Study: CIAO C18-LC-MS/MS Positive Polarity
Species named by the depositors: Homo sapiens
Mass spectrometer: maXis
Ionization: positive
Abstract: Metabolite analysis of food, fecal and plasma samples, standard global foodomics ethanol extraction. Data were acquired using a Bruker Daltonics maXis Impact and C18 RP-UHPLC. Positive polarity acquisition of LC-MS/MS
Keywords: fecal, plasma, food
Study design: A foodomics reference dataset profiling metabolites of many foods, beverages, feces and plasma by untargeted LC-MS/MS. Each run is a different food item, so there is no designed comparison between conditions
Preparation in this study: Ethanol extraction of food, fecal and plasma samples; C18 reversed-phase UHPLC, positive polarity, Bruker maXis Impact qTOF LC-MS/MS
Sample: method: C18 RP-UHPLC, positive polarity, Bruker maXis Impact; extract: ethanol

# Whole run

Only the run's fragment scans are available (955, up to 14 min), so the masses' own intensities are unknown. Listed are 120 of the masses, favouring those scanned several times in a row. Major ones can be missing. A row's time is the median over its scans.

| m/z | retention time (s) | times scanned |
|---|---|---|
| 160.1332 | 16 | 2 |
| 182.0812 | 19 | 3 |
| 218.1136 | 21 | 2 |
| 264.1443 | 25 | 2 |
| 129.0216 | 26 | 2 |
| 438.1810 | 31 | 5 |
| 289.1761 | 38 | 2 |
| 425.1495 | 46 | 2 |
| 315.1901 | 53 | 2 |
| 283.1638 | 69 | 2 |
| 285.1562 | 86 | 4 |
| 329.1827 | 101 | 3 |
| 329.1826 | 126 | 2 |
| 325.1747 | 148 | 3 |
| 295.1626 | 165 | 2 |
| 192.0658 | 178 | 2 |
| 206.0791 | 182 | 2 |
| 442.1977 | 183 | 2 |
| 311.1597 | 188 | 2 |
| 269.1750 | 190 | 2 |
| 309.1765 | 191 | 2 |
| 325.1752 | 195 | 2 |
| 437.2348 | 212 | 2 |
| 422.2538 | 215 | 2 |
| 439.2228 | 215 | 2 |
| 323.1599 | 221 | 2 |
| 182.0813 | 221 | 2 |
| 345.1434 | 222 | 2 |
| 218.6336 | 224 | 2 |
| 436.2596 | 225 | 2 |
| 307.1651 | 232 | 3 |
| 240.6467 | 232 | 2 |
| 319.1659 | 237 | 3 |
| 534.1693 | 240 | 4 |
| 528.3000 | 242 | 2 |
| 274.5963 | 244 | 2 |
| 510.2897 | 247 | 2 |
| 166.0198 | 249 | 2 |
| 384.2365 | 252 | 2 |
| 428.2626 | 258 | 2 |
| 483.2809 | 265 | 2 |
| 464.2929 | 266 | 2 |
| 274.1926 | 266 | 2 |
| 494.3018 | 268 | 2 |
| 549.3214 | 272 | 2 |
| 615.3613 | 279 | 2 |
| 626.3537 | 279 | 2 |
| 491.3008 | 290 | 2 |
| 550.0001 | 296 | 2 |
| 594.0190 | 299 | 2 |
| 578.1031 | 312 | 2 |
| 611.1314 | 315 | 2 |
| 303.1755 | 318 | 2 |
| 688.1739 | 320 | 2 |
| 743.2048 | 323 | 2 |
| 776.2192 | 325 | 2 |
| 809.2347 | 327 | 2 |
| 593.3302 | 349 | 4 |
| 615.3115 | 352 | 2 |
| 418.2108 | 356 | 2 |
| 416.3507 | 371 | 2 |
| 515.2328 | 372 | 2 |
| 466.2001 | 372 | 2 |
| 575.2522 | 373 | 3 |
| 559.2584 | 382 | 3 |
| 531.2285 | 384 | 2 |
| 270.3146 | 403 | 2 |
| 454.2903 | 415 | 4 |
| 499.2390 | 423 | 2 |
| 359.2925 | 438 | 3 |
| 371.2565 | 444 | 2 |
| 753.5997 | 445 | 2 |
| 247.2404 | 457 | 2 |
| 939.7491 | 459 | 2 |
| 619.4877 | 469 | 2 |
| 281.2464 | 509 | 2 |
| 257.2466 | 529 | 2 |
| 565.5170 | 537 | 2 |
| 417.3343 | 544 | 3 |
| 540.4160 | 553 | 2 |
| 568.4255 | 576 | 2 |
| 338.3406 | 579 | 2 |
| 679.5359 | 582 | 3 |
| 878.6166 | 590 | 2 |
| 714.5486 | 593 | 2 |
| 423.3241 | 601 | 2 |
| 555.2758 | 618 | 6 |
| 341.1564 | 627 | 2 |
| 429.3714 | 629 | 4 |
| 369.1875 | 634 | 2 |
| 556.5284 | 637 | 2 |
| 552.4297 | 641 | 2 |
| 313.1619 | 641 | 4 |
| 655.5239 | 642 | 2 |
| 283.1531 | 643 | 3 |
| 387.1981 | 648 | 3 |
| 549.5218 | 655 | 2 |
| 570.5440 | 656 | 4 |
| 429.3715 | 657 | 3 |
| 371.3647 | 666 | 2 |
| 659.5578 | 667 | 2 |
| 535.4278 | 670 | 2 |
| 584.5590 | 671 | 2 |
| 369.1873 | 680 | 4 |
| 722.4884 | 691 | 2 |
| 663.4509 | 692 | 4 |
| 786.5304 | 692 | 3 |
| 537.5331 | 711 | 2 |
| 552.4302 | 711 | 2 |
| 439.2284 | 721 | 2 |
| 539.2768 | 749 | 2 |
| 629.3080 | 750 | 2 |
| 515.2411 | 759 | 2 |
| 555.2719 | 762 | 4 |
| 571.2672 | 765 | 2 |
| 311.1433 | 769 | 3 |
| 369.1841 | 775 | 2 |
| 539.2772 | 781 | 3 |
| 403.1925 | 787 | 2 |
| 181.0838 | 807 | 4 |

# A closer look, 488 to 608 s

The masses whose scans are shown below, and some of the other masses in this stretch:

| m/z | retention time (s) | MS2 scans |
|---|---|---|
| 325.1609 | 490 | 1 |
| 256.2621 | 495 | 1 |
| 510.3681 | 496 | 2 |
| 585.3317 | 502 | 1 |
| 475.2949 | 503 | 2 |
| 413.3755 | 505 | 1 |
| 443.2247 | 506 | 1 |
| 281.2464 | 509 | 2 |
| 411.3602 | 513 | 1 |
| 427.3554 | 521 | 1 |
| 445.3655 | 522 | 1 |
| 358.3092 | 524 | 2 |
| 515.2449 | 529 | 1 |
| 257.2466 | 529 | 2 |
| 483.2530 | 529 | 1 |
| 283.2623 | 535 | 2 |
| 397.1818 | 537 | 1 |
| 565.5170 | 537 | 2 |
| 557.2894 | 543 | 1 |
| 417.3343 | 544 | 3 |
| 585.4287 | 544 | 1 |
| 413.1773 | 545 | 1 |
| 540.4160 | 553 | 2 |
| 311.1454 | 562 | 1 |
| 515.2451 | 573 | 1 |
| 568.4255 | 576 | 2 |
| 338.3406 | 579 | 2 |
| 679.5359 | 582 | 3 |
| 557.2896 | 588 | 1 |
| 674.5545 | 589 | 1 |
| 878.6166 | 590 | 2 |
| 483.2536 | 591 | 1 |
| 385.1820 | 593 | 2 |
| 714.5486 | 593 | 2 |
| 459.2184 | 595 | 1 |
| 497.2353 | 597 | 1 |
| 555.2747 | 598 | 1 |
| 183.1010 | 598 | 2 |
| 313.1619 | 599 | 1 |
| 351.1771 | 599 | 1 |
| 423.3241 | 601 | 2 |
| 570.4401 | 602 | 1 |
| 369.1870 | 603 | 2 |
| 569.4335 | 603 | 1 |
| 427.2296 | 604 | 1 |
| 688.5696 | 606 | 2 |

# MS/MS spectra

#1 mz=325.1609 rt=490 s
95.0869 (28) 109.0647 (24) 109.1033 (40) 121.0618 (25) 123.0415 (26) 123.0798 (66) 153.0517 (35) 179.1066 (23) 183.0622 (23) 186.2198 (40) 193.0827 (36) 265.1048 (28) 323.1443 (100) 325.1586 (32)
Ion formula probably C15H26NaO6+. Confidence 0.54.
Peaks: 325.1586 precursor | 265.1048 C12H18NaO5+ | 193.0827 C9H14NaO3+ | 183.0622 C7H12NaO4+ | 179.1066 C11H15O2+ | 153.0517 C6H10NaO3+ | 121.0618 C6H10NaO+ | 109.0647 C7H9O+

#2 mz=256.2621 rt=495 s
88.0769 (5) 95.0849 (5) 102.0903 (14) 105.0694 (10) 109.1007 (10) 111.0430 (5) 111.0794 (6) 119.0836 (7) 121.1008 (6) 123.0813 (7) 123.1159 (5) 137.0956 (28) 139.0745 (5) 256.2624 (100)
Ion formula probably C16H34NO+. A better scan would help confirm this.

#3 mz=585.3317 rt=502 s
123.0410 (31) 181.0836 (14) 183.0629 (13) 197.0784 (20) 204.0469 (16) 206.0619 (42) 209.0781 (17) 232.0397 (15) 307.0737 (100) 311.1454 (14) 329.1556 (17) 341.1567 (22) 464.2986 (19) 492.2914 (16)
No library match. No confident formula.

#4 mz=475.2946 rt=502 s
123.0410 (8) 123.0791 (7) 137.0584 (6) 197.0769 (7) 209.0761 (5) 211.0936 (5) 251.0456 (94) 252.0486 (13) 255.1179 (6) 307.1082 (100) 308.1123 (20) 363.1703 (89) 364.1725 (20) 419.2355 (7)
C28H44O4P+; most likely C28H43O4P as [M+H]+. No structure assigned. Confidence 0.87.
Structure candidates for C28H43O4P [M+H]+, most likely first: bis(2,4-ditert-butylphenyl) hydrogen phosphate, CC(C)(C)c1ccc(OP(=O)(O)Oc2ccc(C(C)(C)C)cc2C(C)(C)C)c(C(C)(C)C)c1: 44% | bis(2,6-ditert-butylphenyl) hydrogen phosphate, CC(C)(C)c1cccc(C(C)(C)C)c1OP(=O)(O)Oc1c(C(C)(C)C)cccc1C(C)(C)C: 7% | bis(4-tert-butylphenyl) 2-ethylhexyl phosphate, CCCCC(CC)COP(=O)(Oc1ccc(C(C)(C)C)cc1)Oc1ccc(C(C)(C)C)cc1: 4% | CC(C)(C)CC(C)(C)c1ccc(OP(=O)(O)Oc2ccc(C(C)(C)CC(C)(C)C)cc2)cc1: 3% | none of these: 42%
Peaks: 419.2355 C24H36O4P+ | 363.1703 C20H28O4P+ | 307.1082 C16H20O4P+ | 251.0456 C12H12O4P+

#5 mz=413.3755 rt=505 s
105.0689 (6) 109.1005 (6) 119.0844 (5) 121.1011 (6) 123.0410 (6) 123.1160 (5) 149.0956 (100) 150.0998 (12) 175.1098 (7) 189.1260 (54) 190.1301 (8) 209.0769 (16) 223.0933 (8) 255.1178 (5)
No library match. Tentative formulas, best first: C29H49O+, score 0.78. If C29H49O+: peaks explained: 189.1260 C13H17O+, 149.0956 C10H13O+, 123.1160 C9H15+, 121.1011 C9H13+, 119.0844 C9H11+, 109.1005 C8H13+, 105.0689 C8H9+.

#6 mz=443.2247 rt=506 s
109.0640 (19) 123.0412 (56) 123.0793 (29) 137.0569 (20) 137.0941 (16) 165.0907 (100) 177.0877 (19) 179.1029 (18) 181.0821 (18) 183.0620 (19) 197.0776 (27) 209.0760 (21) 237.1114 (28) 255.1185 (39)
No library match. No confident formula.

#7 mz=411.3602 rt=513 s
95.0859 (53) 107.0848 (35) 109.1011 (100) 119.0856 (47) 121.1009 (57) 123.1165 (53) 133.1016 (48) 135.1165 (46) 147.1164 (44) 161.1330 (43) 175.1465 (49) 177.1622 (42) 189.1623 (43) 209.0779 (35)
The ion is C29H47O+. Confidence 1.00. Likely class: Prenol lipids.
Peaks: 189.1623 C14H21+ | 177.1622 C13H21+ | 175.1465 C13H19+ | 147.1164 C11H15+ | 135.1165 C10H15+ | 133.1016 C10H13+ | 123.1165 C9H15+ | 121.1009 C9H13+ | 119.0856 C9H11+ | 109.1011 C8H13+ | 107.0848 C8H11+ | 95.0859 C7H11+

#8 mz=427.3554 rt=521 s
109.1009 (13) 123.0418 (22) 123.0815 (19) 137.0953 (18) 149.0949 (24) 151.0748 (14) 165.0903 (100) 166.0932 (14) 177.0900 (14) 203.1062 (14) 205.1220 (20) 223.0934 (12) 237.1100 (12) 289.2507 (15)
C29H47O2+; most likely C29H46O2 as [M+H]+. No structure assigned. Confidence 0.82.
Structure candidates for C29H46O2 [M+H]+, most likely first: CC(C)=CCCC(C)=CCCC(C)CCCC1(C)CCc2c(C)c(O)c(C)c(C)c2O1: 48% | CC(C)=CCCC(C)=CCCC(C)=CCCC(C)CCc1c(C)c(O)c(C)c(C)c1O: 4% | none of these: 48%
Peaks: 289.2507 C20H33O+ | 205.1220 C13H17O2+ | 203.1062 C13H15O2+ | 177.0900 C11H13O2+ | 165.0903 C10H13O2+ | 151.0748 C9H11O2+ | 149.0949 C10H13O+ | 137.0953 C9H13O+ | 109.1009 C8H13+

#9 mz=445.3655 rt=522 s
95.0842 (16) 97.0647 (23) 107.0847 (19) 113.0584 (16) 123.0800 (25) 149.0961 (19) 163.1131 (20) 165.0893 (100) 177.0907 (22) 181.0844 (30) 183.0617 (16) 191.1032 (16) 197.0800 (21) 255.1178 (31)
Ion formula probably C29H49O3+.

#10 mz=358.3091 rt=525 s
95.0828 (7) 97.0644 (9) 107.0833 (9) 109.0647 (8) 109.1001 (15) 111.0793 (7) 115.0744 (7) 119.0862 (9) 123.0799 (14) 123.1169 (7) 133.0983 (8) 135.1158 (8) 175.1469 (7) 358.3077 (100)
Ion formula probably C24H40NO+. A better scan would help confirm this.

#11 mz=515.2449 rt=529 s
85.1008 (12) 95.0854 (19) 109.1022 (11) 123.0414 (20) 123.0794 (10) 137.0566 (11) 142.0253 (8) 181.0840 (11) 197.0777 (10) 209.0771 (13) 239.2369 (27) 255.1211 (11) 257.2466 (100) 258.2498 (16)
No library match. No confident formula. By mass alone: 95.0854 C7H11+, 85.1008 C6H13+.

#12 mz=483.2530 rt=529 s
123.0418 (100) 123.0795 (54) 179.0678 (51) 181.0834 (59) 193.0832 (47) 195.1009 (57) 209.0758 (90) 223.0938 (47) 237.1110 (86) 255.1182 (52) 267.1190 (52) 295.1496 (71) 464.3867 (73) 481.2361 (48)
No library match. No confident formula.

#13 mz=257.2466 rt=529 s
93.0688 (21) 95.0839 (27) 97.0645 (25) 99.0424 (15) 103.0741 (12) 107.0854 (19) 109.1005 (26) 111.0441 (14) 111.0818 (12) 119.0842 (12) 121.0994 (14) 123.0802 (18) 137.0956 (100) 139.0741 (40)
C16H33O2+; most likely C16H32O2 as [M+H]+. No structure assigned.

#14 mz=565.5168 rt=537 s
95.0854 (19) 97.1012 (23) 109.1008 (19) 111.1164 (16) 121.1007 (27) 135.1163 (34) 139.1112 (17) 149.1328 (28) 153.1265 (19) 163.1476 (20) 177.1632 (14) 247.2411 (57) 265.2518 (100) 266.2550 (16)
The ion is C36H69O4+. Confidence 1.00. Likely class: Fatty Acyls.
Peaks: 265.2518 C18H33O+ | 247.2411 C18H31+ | 177.1632 C13H21+ | 163.1476 C12H19+ | 153.1265 C10H17O+ | 149.1328 C11H17+ | 139.1112 C9H15O+ | 135.1163 C10H15+ | 121.1007 C9H13+ | 111.1164 C8H15+ | 109.1008 C8H13+ | 97.1012 C7H13+ | 95.0854 C7H11+

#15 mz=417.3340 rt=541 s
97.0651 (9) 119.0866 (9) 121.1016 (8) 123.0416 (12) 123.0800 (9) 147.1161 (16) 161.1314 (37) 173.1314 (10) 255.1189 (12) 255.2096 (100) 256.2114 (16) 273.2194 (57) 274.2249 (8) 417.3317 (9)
[M+H]+ of C27H44O3; best candidate, uncertain: Tigogenin, CC1CCC2(OC1)OC1CC3C4CCC5CC(O)CCC5(C)C4CCC3(C)C1C2C. Confidence 0.54. Likely class: Prenol lipids.
Structure candidates for C27H44O3 [M+H]+, most likely first: Tigogenin, CC1CCC2(OC1)OC1CC3C4CCC5CC(O)CCC5(C)C4CCC3(C)C1C2C: 54% | CC1CCC2(OC1)OC1CC3C4CCC5CCC(O)CC5(C)C4CCC3(C)C1C2C: 9% | CC1=C(CCC(C)CO)OC2CC3C4CCC5CC(O)CCC5(C)C4CCC3(C)C12: 3% | none of these: 34%
Peaks: 417.3317 precursor | 273.2194 C19H29O+ | 255.2096 C19H27+ | 173.1314 C13H17+ | 161.1314 C12H17+ | 147.1161 C11H15+ | 121.1016 C9H13+ | 97.0651 C6H9O+

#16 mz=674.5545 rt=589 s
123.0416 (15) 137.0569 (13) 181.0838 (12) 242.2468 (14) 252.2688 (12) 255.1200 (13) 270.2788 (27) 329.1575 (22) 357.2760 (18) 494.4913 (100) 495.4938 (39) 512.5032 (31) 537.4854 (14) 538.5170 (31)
C38H76NO8+; most likely C38H75NO8 as [M+H]+. No structure assigned. Confidence 0.99. Likely class: Sphingolipids.
Peaks: 538.5170 C34H68NO3+ | 537.4854 C34H65O4+ | 512.5032 C32H66NO3+ | 494.4913 C32H64NO2+ | 357.2760 C24H37O2+ | 329.1575 C16H25O7+ | 270.2788 C17H36NO+ | 252.2688 C17H34N+ | 242.2468 C15H32NO+

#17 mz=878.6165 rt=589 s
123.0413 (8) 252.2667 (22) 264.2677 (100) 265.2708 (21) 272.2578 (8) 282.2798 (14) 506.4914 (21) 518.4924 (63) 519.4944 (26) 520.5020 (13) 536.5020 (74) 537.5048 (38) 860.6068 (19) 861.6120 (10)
Tentatively the lipid Hex2Cer 34:1;O3 (C46H87NO14, [M+H]+). A better scan would help confirm this. Confidence 0.83.
Peaks: 860.6068 C46H86NO13+ | 536.5020 C34H66NO3+ | 518.4924 C34H64NO2+ | 506.4914 C33H64NO2+ | 282.2798 C18H36NO+ | 272.2578 C16H34NO2+ | 264.2677 C18H34N+ | 252.2667 C17H34N+

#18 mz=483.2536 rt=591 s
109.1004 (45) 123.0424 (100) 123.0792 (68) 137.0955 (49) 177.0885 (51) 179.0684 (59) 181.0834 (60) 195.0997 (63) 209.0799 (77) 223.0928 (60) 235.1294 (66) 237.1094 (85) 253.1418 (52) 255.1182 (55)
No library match. No confident formula. By mass alone: 109.1004 C8H13+.

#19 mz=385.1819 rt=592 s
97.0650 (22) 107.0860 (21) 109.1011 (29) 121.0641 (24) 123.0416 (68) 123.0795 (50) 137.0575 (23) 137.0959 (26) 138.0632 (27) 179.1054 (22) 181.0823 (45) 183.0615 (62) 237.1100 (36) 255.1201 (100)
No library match. Tentative formulas, best first: C17H30NaO8+, score 0.18. By mass alone: 137.0959 C9H13O+, 109.1011 C8H13+, 107.0860 C8H11+, 97.0650 C6H9O+.

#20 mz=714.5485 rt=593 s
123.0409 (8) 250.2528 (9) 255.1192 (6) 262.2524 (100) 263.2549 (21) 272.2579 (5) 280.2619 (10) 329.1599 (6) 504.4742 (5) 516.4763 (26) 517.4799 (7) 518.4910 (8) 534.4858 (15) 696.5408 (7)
Tentatively the lipid HexCer 34:2;O3 (C40H75NO9, [M+H]+). Confidence 0.50.
Peaks: 696.5408 C40H74NO8+ | 534.4858 C34H64NO3+ | 518.4910 C34H64NO2+ | 516.4763 C34H62NO2+ | 504.4742 C33H62NO2+ | 329.1599 C16H25O7+ | 280.2619 C18H34NO+ | 272.2579 C16H34NO2+ | 262.2524 C18H32N+ | 250.2528 C17H32N+

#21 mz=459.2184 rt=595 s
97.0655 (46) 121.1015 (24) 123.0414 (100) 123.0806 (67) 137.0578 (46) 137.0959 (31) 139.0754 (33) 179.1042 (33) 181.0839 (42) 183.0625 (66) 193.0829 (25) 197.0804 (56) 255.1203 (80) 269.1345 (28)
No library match. Tentative formulas, best first: C20H36NaO10+, score 0.18. By mass alone: 137.0959 C9H13O+, 121.1015 C9H13+, 97.0655 C6H9O+.

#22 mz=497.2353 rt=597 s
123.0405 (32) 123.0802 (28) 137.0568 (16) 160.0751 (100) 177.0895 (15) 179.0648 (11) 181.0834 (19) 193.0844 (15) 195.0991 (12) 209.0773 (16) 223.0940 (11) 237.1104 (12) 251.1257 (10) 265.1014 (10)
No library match. No confident formula.

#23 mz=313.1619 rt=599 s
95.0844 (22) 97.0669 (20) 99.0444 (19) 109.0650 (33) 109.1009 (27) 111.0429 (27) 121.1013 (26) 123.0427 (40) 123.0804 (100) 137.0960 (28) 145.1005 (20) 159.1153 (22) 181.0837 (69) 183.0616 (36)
Ion formula probably C14H26NaO6+. This ion alone may not settle the call. Confidence 0.61.
Peaks: 183.0616 C7H12NaO4+ | 181.0837 C8H14NaO3+ | 159.1153 C12H15+ | 145.1005 C11H13+ | 137.0960 C9H13O+ | 121.1013 C9H13+ | 111.0429 C6H7O2+ | 109.1009 C8H13+ | 109.0650 C7H9O+ | 99.0444 C5H7O2+ | 95.0844 C7H11+

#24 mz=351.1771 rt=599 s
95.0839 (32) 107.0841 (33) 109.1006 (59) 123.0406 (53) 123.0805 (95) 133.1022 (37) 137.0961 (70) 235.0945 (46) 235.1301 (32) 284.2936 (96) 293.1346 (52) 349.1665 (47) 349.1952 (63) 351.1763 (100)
Ion formula probably C17H28NaO6+. A better scan would help confirm this. Confidence 0.72.
Peaks: 351.1763 precursor | 293.1346 C14H22NaO5+ | 235.1301 C12H20NaO3+ | 235.0945 C11H16NaO4+ | 137.0961 C9H13O+ | 109.1006 C8H13+

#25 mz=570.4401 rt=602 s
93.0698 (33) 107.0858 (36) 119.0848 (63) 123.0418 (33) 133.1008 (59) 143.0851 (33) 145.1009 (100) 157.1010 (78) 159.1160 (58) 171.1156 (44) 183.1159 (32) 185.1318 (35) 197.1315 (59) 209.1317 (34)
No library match. Tentative formulas, best first: C38H56N3O+, score 0.08. By mass alone: 171.1156 C13H15+, 159.1160 C12H15+, 157.1010 C12H13+, 145.1009 C11H13+, 143.0851 C11H11+, 133.1008 C10H13+, 119.0848 C9H11+, 107.0858 C8H11+, 93.0698 C7H9+.

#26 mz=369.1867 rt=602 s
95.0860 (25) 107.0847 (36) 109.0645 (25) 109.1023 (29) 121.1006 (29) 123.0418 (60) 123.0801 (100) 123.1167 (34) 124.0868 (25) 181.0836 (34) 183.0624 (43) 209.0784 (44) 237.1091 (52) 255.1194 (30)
C17H30NaO7+; most likely C17H30O7 as [M+Na]+. No structure assigned. Confidence 0.77.
Peaks: 255.1194 C11H20NaO5+ | 237.1091 C11H18NaO4+ | 209.0784 C9H14NaO4+ | 183.0624 C7H12NaO4+ | 181.0836 C8H14NaO3+ | 123.1167 C9H15+ | 121.1006 C9H13+ | 109.0645 C7H9O+ | 107.0847 C8H11+ | 95.0860 C7H11+

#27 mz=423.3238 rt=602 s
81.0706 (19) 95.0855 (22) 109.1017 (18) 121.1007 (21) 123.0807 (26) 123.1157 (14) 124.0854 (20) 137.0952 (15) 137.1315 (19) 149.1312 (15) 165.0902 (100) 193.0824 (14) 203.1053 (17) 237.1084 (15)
Ion formula probably C29H43O2+. Confidence 0.84.
Structure candidates, most likely first: Vatiquinone, CC(C)=CCCC(C)=CCCC(C)=CCCC(C)(O)CCC1=C(C)C(=O)C(C)=C(C)C1=O as [M+H-H2O]+: 25% | CC(C)=CCCC(C)=CC=CC(C)=CCCC1(C)CCc2c(C)c(O)c(C)c(C)c2O1 as [M+H]+: 10% | none of these: 65%
Peaks: 203.1053 C13H15O2+ | 165.0902 C10H13O2+ | 149.1312 C11H17+ | 137.1315 C10H17+ | 137.0952 C9H13O+ | 123.1157 C9H15+ | 121.1007 C9H13+ | 109.1017 C8H13+ | 95.0855 C7H11+ | 81.0706 C6H9+

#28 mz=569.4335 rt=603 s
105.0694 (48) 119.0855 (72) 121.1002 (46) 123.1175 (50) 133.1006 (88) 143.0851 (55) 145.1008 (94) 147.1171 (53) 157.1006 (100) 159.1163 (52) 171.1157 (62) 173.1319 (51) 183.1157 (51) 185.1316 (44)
Level 3: C40H56O2 | [M+H]+ | Zeaxanthin or isomer | CC(C=CC=C(C)C=CC1=C(C)CC(O)CC1(C)C)=CC=CC=C(C)C=CC=C(C)C=CC1=C(C)CC(O)CC1(C)C.
Peaks: 185.1316 C14H17+ | 183.1157 C14H15+ | 173.1319 C13H17+ | 171.1157 C13H15+ | 159.1163 C12H15+ | 157.1006 C12H13+ | 147.1171 C11H15+ | 145.1008 C11H13+ | 143.0851 C11H11+ | 133.1006 C10H13+ | 121.1002 C9H13+ | 119.0855 C9H11+ | 105.0694 C8H9+

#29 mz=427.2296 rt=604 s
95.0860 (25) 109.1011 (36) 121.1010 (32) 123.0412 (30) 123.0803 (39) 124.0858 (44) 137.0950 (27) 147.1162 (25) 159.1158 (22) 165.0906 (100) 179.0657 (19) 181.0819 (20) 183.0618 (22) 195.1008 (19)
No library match. No confident formula. By mass alone: 159.1158 C12H15+, 147.1162 C11H15+, 124.0858 C6H10N3+, 121.1010 C9H13+, 109.1011 C8H13+, 95.0860 C7H11+.

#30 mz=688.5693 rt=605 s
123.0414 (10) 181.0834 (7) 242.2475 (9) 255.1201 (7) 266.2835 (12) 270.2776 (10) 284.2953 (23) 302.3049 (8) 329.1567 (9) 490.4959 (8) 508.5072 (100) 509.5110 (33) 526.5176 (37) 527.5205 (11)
C39H78NO8+; most likely C39H77NO8 as [M+H]+. No structure assigned. Confidence 0.98. Likely class: Sphingolipids.
Peaks: 526.5176 C33H68NO3+ | 508.5072 C33H66NO2+ | 490.4959 C33H64NO+ | 329.1567 C16H25O7+ | 302.3049 C18H40NO2+ | 284.2953 C18H38NO+ | 270.2776 C17H36NO+ | 266.2835 C18H36N+ | 242.2475 C15H32NO+

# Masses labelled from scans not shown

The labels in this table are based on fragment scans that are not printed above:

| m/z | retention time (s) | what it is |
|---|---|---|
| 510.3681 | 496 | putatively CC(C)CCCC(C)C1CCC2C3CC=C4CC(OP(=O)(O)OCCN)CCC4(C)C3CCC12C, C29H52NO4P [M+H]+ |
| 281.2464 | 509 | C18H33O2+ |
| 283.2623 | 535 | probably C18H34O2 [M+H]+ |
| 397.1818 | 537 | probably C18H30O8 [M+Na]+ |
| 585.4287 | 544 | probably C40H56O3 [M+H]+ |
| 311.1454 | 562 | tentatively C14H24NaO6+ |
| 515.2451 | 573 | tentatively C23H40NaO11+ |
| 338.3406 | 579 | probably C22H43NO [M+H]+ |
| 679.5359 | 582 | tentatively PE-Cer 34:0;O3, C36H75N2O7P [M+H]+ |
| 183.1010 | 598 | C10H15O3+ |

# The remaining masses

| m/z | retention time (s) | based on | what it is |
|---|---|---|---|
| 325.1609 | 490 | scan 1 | tentatively C15H26NaO6+ |
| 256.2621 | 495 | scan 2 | tentatively C16H34NO+ |
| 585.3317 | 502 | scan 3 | no label |
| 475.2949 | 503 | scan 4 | probably C28H43O4P [M+H]+ |
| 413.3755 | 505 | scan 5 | no label |
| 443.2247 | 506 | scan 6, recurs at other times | no label (perhaps background, or a peak's tail) |
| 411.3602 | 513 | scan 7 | C29H47O+ |
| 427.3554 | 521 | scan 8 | probably C29H46O2 [M+H]+ |
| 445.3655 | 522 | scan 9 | tentatively C29H49O3+ |
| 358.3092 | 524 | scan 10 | tentatively C24H40NO+ |
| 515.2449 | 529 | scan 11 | no label |
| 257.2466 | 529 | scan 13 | probably C16H32O2 [M+H]+ |
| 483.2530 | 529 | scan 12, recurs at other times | no label (perhaps background, or a peak's tail) |
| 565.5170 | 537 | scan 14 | C36H69O4+ |
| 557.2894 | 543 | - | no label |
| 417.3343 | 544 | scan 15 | tentatively Tigogenin, C27H44O3 [M+H]+ |
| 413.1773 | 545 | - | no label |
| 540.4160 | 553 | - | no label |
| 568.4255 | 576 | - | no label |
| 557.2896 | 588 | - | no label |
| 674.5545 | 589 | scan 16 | probably C38H75NO8 [M+H]+ |
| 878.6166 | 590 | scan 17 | tentatively Hex2Cer 34:1;O3, C46H87NO14 [M+H]+ |
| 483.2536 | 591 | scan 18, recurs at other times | no label (perhaps background, or a peak's tail) |
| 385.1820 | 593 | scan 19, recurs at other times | no label (perhaps background, or a peak's tail) |
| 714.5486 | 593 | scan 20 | tentatively HexCer 34:2;O3, C40H75NO9 [M+H]+ |
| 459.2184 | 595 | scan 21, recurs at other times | no label (perhaps background, or a peak's tail) |
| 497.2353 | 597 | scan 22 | no label |
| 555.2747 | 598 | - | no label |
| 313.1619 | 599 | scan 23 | tentatively C14H26NaO6+ |
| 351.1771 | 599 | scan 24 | tentatively C17H28NaO6+ |
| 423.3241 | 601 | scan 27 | tentatively C29H43O2+ |
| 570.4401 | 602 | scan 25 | no label |
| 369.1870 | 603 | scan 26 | probably C17H30O7 [M+Na]+ |
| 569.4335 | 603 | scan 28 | tentatively Zeaxanthin or an isomer, C40H56O2 [M+H]+ |
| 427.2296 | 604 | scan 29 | no label |
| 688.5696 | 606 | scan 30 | probably C39H77NO8 [M+H]+ |